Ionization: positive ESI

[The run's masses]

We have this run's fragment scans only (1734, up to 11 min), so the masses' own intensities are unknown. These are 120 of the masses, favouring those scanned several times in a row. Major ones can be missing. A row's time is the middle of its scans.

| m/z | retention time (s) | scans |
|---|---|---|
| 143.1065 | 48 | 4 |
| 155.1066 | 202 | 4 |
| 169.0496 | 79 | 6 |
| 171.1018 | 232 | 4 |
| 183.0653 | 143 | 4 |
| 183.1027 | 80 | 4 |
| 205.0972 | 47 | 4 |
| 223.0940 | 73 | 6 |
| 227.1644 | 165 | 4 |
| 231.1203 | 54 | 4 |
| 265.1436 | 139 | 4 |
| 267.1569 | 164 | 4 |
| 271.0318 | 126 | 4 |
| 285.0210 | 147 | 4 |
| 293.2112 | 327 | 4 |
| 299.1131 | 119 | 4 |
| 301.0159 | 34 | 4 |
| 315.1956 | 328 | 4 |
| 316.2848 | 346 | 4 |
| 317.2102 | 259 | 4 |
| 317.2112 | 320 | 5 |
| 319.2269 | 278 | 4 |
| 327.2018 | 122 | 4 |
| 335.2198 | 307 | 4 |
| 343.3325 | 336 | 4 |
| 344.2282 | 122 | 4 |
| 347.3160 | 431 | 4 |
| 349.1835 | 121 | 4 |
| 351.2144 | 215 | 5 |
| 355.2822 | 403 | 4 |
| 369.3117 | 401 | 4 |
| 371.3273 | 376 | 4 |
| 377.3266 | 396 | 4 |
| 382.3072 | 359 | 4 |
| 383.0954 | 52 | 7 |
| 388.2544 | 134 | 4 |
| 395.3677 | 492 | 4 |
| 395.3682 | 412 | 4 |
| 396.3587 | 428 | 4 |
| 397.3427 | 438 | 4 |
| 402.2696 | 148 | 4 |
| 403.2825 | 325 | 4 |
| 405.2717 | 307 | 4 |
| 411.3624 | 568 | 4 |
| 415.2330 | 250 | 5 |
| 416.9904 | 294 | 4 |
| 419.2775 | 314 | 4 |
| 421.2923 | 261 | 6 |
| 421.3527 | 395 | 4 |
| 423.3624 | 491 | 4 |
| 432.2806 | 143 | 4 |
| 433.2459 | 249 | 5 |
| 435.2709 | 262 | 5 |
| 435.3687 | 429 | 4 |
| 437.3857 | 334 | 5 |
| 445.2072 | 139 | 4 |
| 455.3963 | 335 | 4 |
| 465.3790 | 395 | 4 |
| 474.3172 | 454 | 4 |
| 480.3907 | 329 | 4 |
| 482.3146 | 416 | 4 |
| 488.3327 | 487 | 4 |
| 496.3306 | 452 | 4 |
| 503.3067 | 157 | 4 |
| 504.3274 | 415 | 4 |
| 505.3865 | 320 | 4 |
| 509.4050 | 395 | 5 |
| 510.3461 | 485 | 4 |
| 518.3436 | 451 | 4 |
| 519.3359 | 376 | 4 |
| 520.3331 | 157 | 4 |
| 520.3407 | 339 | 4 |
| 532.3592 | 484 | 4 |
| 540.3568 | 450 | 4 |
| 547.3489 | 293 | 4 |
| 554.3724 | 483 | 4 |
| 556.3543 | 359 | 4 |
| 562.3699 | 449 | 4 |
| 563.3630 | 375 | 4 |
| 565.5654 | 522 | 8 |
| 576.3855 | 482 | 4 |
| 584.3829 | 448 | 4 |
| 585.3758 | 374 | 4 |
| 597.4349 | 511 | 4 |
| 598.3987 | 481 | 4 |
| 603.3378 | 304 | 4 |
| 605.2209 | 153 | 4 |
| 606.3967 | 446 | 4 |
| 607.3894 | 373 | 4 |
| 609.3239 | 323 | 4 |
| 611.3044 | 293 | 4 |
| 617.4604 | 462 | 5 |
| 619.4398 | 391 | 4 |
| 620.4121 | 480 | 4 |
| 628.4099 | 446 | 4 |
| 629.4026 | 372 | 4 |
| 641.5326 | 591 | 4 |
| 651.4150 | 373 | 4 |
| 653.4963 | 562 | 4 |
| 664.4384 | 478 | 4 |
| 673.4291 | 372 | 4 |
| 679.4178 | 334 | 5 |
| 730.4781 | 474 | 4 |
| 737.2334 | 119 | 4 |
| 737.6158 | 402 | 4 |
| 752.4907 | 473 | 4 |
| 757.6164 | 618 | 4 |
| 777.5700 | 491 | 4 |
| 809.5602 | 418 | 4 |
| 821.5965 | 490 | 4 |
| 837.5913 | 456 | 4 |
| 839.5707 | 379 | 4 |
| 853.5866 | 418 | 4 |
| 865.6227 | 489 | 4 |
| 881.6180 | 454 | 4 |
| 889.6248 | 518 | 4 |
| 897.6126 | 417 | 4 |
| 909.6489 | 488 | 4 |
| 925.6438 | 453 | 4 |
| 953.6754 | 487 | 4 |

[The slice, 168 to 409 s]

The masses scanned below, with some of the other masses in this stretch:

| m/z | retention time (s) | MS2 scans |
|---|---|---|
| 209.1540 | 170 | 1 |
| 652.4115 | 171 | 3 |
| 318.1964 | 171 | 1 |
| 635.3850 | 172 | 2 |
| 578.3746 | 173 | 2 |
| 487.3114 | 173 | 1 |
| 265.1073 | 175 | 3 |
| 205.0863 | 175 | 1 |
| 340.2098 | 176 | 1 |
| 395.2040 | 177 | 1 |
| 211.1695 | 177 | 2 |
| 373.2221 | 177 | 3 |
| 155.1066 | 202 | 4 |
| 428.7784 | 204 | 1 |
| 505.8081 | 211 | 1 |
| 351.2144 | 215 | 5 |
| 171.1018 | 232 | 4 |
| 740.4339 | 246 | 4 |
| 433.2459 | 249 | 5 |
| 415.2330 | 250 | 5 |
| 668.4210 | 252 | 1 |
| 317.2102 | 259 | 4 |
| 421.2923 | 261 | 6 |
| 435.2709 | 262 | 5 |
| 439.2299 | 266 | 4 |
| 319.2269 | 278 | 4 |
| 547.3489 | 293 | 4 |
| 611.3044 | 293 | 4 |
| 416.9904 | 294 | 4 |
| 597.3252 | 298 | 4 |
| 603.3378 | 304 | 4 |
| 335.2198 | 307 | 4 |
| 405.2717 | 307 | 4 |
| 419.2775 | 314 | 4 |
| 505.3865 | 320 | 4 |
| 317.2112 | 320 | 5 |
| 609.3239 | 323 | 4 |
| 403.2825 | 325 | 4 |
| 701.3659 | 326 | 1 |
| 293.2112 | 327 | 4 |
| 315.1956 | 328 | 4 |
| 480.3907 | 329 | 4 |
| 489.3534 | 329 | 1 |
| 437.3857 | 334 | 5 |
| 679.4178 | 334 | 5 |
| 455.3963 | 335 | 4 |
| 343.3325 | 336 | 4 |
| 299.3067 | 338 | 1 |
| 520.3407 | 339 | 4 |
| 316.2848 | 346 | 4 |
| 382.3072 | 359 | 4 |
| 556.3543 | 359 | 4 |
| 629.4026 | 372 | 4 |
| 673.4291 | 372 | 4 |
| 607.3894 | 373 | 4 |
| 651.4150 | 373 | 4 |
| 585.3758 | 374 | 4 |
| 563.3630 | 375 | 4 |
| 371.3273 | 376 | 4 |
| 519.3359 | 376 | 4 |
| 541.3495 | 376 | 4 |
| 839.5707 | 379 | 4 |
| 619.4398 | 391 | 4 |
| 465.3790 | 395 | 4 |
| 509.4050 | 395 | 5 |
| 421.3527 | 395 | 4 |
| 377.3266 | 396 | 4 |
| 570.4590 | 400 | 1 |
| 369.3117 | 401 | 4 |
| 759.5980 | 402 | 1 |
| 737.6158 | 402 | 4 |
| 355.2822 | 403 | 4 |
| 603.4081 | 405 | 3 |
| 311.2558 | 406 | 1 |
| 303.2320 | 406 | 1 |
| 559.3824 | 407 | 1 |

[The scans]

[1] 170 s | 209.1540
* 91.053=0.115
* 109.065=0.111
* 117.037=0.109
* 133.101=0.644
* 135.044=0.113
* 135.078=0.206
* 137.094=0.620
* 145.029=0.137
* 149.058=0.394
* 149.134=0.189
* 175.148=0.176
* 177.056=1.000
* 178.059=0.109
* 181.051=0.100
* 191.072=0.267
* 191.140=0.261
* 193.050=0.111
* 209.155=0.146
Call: The ion is C13H21O2+. This scan alone may not settle the call.

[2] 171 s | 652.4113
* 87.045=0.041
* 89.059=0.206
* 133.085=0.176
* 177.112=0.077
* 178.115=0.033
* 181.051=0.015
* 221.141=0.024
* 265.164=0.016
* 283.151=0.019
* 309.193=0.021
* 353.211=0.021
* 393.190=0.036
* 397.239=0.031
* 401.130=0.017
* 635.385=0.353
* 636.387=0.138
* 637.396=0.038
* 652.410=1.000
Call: [M+NH4]+ of C28H58O15, probably HO-PEG14-OH, OCCOCCOCCOCCOCCOCCOCCOCCOCCOCCOCCOCCOCCOCCO. This scan alone may not settle the call.
Possible structures for C28H58O15 [M+NH4]+ (probability):
78% HO-PEG14-OH, OCCOCCOCCOCCOCCOCCOCCOCCOCCOCCOCCOCCOCCOCCO
22% not listed
Peak assignments:
89.059 C4H9O2+
265.164 C12H25O6+
353.211 C23H29O3+
635.385 C28H59O15+ (loss of NH3)
652.410 C28H62NO15+ precursor

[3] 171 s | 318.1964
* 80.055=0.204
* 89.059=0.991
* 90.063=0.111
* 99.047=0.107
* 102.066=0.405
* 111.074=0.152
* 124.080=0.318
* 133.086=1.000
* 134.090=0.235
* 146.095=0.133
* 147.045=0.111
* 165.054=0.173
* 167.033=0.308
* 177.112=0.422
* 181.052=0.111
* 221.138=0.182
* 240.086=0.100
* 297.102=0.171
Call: Low-mass fragments fit 89.059 C4H9O2+. Commonly read as 89.059 (polyethylene glycol unit), though other structures fit.

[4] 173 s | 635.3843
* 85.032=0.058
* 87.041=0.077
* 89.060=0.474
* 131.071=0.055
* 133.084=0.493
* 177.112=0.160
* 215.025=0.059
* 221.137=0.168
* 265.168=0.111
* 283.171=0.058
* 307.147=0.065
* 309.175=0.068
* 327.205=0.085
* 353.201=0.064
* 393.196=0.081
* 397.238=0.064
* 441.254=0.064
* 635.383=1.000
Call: Appears at about the same time as scan 2, and the two masses fit one molecule, C28H58O15, as [M+NH4]+ there and [M+H]+ here. The ion is then C28H59O15+.

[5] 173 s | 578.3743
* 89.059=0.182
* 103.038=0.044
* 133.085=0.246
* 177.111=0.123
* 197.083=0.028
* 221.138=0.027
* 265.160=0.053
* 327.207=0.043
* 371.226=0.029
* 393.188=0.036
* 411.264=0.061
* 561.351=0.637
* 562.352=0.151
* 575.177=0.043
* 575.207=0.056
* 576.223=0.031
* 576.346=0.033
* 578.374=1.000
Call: Ion formula probably C25H56NO13+. This scan alone may not settle the call.

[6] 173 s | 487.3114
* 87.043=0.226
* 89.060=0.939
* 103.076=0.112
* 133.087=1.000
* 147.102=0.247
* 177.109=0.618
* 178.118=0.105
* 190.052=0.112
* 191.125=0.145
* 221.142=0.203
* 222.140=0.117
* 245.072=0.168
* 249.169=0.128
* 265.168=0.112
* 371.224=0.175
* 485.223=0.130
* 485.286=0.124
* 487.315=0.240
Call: The ion is C22H47O11+. This scan alone may not settle the call.

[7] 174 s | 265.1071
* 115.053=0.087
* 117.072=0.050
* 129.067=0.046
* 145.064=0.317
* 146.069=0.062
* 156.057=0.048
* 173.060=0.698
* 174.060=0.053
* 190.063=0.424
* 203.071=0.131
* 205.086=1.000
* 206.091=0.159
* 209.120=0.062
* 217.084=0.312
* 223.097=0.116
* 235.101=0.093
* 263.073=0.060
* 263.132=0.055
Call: The ion is C14H17O5+. This scan alone may not settle the call.
Peak assignments:
145.064 C10H9O+ (loss of C4H8O4)
173.060 C11H9O2+ (loss of C3H8O3)
205.086 C12H13O3+ (loss of C2H4O2)
223.097 C12H15O4+ (loss of C2H2O)

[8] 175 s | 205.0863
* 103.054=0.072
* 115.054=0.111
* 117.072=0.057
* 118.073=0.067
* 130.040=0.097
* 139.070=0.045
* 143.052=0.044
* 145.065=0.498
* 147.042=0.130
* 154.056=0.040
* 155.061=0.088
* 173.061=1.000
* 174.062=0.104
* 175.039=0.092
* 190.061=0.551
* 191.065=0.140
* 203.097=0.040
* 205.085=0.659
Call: The ion is C12H13O3+. This scan alone may not settle the call.
Peak assignments:
103.054 C8H7+ (loss of C4H6O3)
115.054 C9H7+ (loss of C3H6O3)
145.065 C10H9O+ (loss of C2H4O2)
173.061 C11H9O2+ (loss of CH4O)
175.039 C10H7O3+ (loss of C2H6)
190.061 C11H10O3+•
205.085 C12H13O3+ precursor

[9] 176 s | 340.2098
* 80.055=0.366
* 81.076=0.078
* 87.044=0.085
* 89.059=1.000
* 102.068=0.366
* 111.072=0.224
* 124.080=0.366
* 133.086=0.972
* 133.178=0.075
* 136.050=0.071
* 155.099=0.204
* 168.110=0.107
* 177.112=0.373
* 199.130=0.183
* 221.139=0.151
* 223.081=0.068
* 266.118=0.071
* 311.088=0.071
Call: Low-mass fragments fit 136.050 C6H6N3O+, 89.059 C4H9O2+, 87.044 C4H7O2+. Commonly read as 89.059 (polyethylene glycol unit), though other structures fit.

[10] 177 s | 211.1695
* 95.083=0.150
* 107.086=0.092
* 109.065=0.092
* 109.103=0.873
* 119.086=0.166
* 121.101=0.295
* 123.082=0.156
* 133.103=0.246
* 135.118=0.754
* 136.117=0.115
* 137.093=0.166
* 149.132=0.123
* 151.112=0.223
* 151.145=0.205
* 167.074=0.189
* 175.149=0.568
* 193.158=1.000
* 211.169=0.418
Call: The ion is C13H23O2+. This scan alone may not settle the call.

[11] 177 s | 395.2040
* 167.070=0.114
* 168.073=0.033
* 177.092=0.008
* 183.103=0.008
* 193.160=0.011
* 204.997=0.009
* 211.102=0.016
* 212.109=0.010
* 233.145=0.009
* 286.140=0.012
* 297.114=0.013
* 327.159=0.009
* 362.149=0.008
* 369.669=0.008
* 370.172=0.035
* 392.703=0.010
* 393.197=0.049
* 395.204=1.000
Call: The ion is C19H32NaO7+. This ion alone may not settle the call.

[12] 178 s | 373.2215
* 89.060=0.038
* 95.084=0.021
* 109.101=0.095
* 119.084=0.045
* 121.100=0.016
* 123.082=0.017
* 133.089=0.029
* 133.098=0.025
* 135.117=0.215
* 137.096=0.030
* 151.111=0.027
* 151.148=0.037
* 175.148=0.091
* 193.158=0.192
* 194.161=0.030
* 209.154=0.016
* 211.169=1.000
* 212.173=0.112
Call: Tentatively CC1=C(CCC(C)OC2OC(CO)C(O)C(O)C2O)C(C)(C)CC(=O)C1 or a related isomer (C19H32O7, [M+H]+). Likely class: Fatty Acyls.
Peak assignments:
109.101 C8H13+
135.117 C10H15+
175.148 C13H19+ (loss of C6H14O7)
193.158 C13H21O+ (loss of C6H12O6)
211.169 C13H23O2+ (loss of C6H10O5)

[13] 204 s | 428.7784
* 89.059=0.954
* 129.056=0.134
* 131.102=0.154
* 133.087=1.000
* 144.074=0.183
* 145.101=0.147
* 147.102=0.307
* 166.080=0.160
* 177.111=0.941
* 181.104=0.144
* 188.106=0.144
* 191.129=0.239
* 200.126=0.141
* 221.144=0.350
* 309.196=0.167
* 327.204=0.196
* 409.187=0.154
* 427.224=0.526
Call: Low-mass fragments fit 145.101 C11H13+, 89.059 C4H9O2+. Commonly read as 89.059 (polyethylene glycol unit), though other structures fit.

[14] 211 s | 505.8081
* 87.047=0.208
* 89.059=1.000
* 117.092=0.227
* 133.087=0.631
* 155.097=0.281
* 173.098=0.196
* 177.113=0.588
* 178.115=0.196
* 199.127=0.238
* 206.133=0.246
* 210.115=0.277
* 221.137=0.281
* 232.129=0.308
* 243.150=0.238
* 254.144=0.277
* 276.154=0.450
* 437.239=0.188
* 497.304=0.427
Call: Low-mass fragments fit 117.092 C6H13O2+, 89.059 C4H9O2+. Commonly read as 89.059 (polyethylene glycol unit), though other structures fit.

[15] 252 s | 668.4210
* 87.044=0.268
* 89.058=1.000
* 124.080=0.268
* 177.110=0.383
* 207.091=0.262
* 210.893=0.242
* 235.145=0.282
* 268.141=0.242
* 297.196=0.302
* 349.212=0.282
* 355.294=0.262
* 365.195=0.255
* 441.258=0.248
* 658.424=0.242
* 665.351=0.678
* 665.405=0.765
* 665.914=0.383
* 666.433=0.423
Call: Low-mass fragments fit 87.044 C4H7O2+.

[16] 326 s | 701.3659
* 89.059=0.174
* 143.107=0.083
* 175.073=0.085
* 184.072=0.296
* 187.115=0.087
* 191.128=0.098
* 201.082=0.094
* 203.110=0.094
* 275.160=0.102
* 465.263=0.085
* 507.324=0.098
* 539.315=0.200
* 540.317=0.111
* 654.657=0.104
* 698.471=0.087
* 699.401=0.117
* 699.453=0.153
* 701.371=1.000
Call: Not annotated.

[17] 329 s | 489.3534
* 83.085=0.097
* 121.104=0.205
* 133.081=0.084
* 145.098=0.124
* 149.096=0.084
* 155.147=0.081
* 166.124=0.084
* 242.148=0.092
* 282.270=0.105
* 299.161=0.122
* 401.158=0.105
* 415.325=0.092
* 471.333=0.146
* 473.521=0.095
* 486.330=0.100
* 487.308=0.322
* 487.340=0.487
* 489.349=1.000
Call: Low-mass fragments fit 149.096 C10H13O+, 83.085 C6H11+.

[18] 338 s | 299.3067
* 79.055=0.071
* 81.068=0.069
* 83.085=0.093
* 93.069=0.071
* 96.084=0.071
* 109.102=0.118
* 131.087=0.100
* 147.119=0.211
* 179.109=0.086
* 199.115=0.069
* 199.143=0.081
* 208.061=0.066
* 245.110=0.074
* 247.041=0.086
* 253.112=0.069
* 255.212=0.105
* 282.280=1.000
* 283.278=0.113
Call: Ion formula probably C18H39N2O+.

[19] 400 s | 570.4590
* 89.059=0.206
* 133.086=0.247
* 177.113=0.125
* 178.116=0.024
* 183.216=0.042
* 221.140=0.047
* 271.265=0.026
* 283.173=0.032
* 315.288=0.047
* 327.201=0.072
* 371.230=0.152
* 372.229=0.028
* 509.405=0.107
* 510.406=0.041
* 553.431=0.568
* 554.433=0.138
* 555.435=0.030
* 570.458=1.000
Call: The ion is C29H64NO9+. This scan alone may not settle the call.
Possible structures for C29H60O9 [M+NH4]+ (probability):
19% CCCCCCCCCCCCCOCCOCCOCCOCCOCCOCCOCCOCCO
81% not listed
Peak assignments:
89.059 C4H9O2+
327.201 C14H31O8+
509.405 C27H57O8+ (loss of C2H7NO)
553.431 C29H61O9+ (loss of NH3)
570.458 C29H64NO9+ precursor

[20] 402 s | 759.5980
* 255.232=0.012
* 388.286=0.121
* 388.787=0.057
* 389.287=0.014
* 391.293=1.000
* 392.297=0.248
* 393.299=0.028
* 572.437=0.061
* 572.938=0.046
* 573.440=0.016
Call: C42H80N4NaO6+; most likely C21H40N2O3 as [2M+Na]+. No structure assigned. This ion alone may not settle the call.
Peak assignments:
391.293 C21H40N2NaO3+
572.437 C32H59N3NaO4+ (loss of C10H21NO2)

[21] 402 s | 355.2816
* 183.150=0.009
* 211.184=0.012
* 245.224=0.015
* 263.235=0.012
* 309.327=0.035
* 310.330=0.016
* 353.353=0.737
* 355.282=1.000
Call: The ion is C19H40NaO4+. This ion alone may not settle the call.

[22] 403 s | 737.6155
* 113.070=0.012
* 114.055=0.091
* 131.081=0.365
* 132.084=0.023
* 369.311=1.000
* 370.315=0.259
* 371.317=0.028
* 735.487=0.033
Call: Comes out with scan 20, and the two masses fit one molecule, C21H40N2O3, as [2M+Na]+ there and [2M+H]+ here. So this ion is probably C42H81N4O6+.
Peak assignments:
114.055 C5H8NO2+
131.081 C5H11N2O2+
369.311 C21H41N2O3+

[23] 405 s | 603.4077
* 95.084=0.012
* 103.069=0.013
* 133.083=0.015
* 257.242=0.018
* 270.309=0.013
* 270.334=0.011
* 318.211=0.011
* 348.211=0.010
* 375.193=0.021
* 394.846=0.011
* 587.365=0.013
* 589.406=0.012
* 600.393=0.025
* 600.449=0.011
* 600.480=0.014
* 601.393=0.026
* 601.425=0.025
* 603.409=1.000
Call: Ion formula probably C30H60NaO10+. This ion alone may not settle the call.

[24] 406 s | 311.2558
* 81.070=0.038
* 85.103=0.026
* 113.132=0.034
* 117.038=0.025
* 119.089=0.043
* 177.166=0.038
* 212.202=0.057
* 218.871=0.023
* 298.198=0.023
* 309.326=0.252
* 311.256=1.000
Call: The ion is C17H36NaO3+. This ion alone may not settle the call.

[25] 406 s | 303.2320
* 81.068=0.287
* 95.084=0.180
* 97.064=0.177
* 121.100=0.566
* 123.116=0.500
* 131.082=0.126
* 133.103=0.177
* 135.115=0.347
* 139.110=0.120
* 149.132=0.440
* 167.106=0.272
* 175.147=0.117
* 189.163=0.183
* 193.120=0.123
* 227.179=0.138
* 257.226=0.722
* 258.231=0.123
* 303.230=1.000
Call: The ion is C20H31O2+.

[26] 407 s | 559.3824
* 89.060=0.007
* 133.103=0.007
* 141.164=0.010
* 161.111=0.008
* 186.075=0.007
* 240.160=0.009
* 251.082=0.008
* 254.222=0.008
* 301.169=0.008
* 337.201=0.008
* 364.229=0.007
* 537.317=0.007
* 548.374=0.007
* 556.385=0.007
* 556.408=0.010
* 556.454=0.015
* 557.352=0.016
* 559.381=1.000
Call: Ion formula probably C28H56NaO9+. This scan alone may not settle the call.

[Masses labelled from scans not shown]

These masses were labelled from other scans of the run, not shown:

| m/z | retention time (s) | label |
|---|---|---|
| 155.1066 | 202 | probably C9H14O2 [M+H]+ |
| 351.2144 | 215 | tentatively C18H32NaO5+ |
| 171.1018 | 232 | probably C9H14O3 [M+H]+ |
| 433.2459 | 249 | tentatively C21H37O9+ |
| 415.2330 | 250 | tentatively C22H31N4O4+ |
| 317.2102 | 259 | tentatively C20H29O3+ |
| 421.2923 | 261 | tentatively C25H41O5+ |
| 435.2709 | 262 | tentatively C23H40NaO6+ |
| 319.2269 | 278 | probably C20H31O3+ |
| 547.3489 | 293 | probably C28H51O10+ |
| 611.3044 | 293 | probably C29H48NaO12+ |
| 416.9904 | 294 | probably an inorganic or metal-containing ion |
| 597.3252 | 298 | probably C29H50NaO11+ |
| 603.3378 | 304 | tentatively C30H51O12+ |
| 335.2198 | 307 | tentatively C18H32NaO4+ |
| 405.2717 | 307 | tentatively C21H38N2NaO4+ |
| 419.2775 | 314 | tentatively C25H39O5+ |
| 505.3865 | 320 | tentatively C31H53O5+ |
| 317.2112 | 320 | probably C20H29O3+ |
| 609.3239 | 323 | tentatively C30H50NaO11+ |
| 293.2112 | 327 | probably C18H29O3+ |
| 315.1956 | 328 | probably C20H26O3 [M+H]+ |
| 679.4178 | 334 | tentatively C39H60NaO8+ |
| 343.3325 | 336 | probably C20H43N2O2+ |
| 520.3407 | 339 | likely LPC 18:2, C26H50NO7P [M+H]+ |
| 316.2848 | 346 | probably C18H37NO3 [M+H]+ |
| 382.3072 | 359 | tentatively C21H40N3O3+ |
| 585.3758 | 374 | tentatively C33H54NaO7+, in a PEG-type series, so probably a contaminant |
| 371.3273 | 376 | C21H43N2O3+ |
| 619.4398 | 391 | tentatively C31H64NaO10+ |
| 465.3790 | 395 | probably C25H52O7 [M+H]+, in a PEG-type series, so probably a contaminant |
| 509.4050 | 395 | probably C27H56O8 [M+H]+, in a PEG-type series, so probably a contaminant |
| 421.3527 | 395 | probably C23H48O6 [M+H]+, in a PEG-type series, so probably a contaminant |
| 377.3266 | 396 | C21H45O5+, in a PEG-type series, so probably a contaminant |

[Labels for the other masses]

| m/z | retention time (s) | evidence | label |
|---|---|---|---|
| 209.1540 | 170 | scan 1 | probably C13H21O2+ |
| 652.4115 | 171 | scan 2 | likely HO-PEG14-OH, C28H58O15 [M+NH4]+, usually a lab contaminant |
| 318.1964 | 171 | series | probably an ethoxylated polymer, in a series 44.026 Da apart in neutral mass |
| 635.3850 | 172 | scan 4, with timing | probably [M+H]+ of the molecule that gives 652.4115 (likely HO-PEG14-OH), usually a lab contaminant |
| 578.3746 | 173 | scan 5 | tentatively C25H56NO13+, in a PEG-type series, so probably a contaminant |
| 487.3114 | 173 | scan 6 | probably C22H47O11+ |
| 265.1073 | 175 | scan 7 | probably C14H17O5+ |
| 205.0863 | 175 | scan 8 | probably C12H13O3+ |
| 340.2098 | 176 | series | probably an ethoxylated polymer, in a series 44.026 Da apart in neutral mass |
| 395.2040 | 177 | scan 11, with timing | probably [M+Na]+ of the molecule that gives 373.2221 (C19H32O7) |
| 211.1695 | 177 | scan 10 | probably C13H23O2+ |
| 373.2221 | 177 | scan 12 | tentatively CC1=C(CCC(C)OC2OC(CO)C(O)C(O)C2O)C(C)(C)CC(=O)C1 or an isomer, C19H32O7 [M+H]+ |
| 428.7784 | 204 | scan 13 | unknown |
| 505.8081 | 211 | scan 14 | unknown |
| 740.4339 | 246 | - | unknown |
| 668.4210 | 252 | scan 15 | unknown |
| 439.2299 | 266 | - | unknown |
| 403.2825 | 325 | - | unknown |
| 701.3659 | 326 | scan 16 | unknown |
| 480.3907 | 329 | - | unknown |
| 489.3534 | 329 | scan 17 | unknown |
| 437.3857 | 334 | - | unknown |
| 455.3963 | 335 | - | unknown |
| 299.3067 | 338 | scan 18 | tentatively C18H39N2O+ |
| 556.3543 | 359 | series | probably an ethoxylated polymer, in a series 44.026 Da apart in neutral mass |
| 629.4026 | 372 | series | probably an ethoxylated polymer, in a series 44.026 Da apart in neutral mass |
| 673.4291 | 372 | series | probably an ethoxylated polymer, in a series 44.026 Da apart in neutral mass |
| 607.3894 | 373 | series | probably an ethoxylated polymer, in a series 44.026 Da apart in neutral mass |
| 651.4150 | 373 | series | probably an ethoxylated polymer, in a series 44.026 Da apart in neutral mass |
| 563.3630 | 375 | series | probably an ethoxylated polymer, in a series 44.026 Da apart in neutral mass |
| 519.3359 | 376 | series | probably an ethoxylated polymer, in a series 44.026 Da apart in neutral mass |
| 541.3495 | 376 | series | probably an ethoxylated polymer, in a series 44.026 Da apart in neutral mass |
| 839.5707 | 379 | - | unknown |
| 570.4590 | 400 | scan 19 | probably C29H64NO9+ |
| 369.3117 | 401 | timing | probably [M+H]+ of the molecule that gives 759.5980 (C21H40N2O3) |
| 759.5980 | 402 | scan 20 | probably C21H40N2O3 [2M+Na]+ |
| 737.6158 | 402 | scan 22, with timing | probably [2M+H]+ of the molecule that gives 759.5980 (C21H40N2O3) |
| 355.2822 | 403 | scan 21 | probably C19H40NaO4+ |
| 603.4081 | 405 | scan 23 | tentatively C30H60NaO10+ |
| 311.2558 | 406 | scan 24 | probably C17H36NaO3+ |
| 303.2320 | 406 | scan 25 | probably C20H31O2+ |
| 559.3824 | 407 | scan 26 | tentatively C28H56NaO9+ |

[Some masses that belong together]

- At 171 s, 2 masses probably come from one molecule, likely HO-PEG14-OH (C28H58O15), usually a lab contaminant: 652.4115 [M+NH4]+ and 635.3850 [M+H]+.
- At 177 s, 2 masses probably come from one molecule, tentatively CC1=C(CCC(C)OC2OC(CO)C(O)C(O)C2O)C(C)(C)CC(=O)C1 or an isomer (C19H32O7): 373.2221 [M+H]+ and 395.2040 [M+Na]+.
- At 402 s, 3 masses probably come from one molecule, C21H40N2O3: 759.5980 [2M+Na]+, 369.3117 [M+H]+ and 737.6158 [2M+H]+.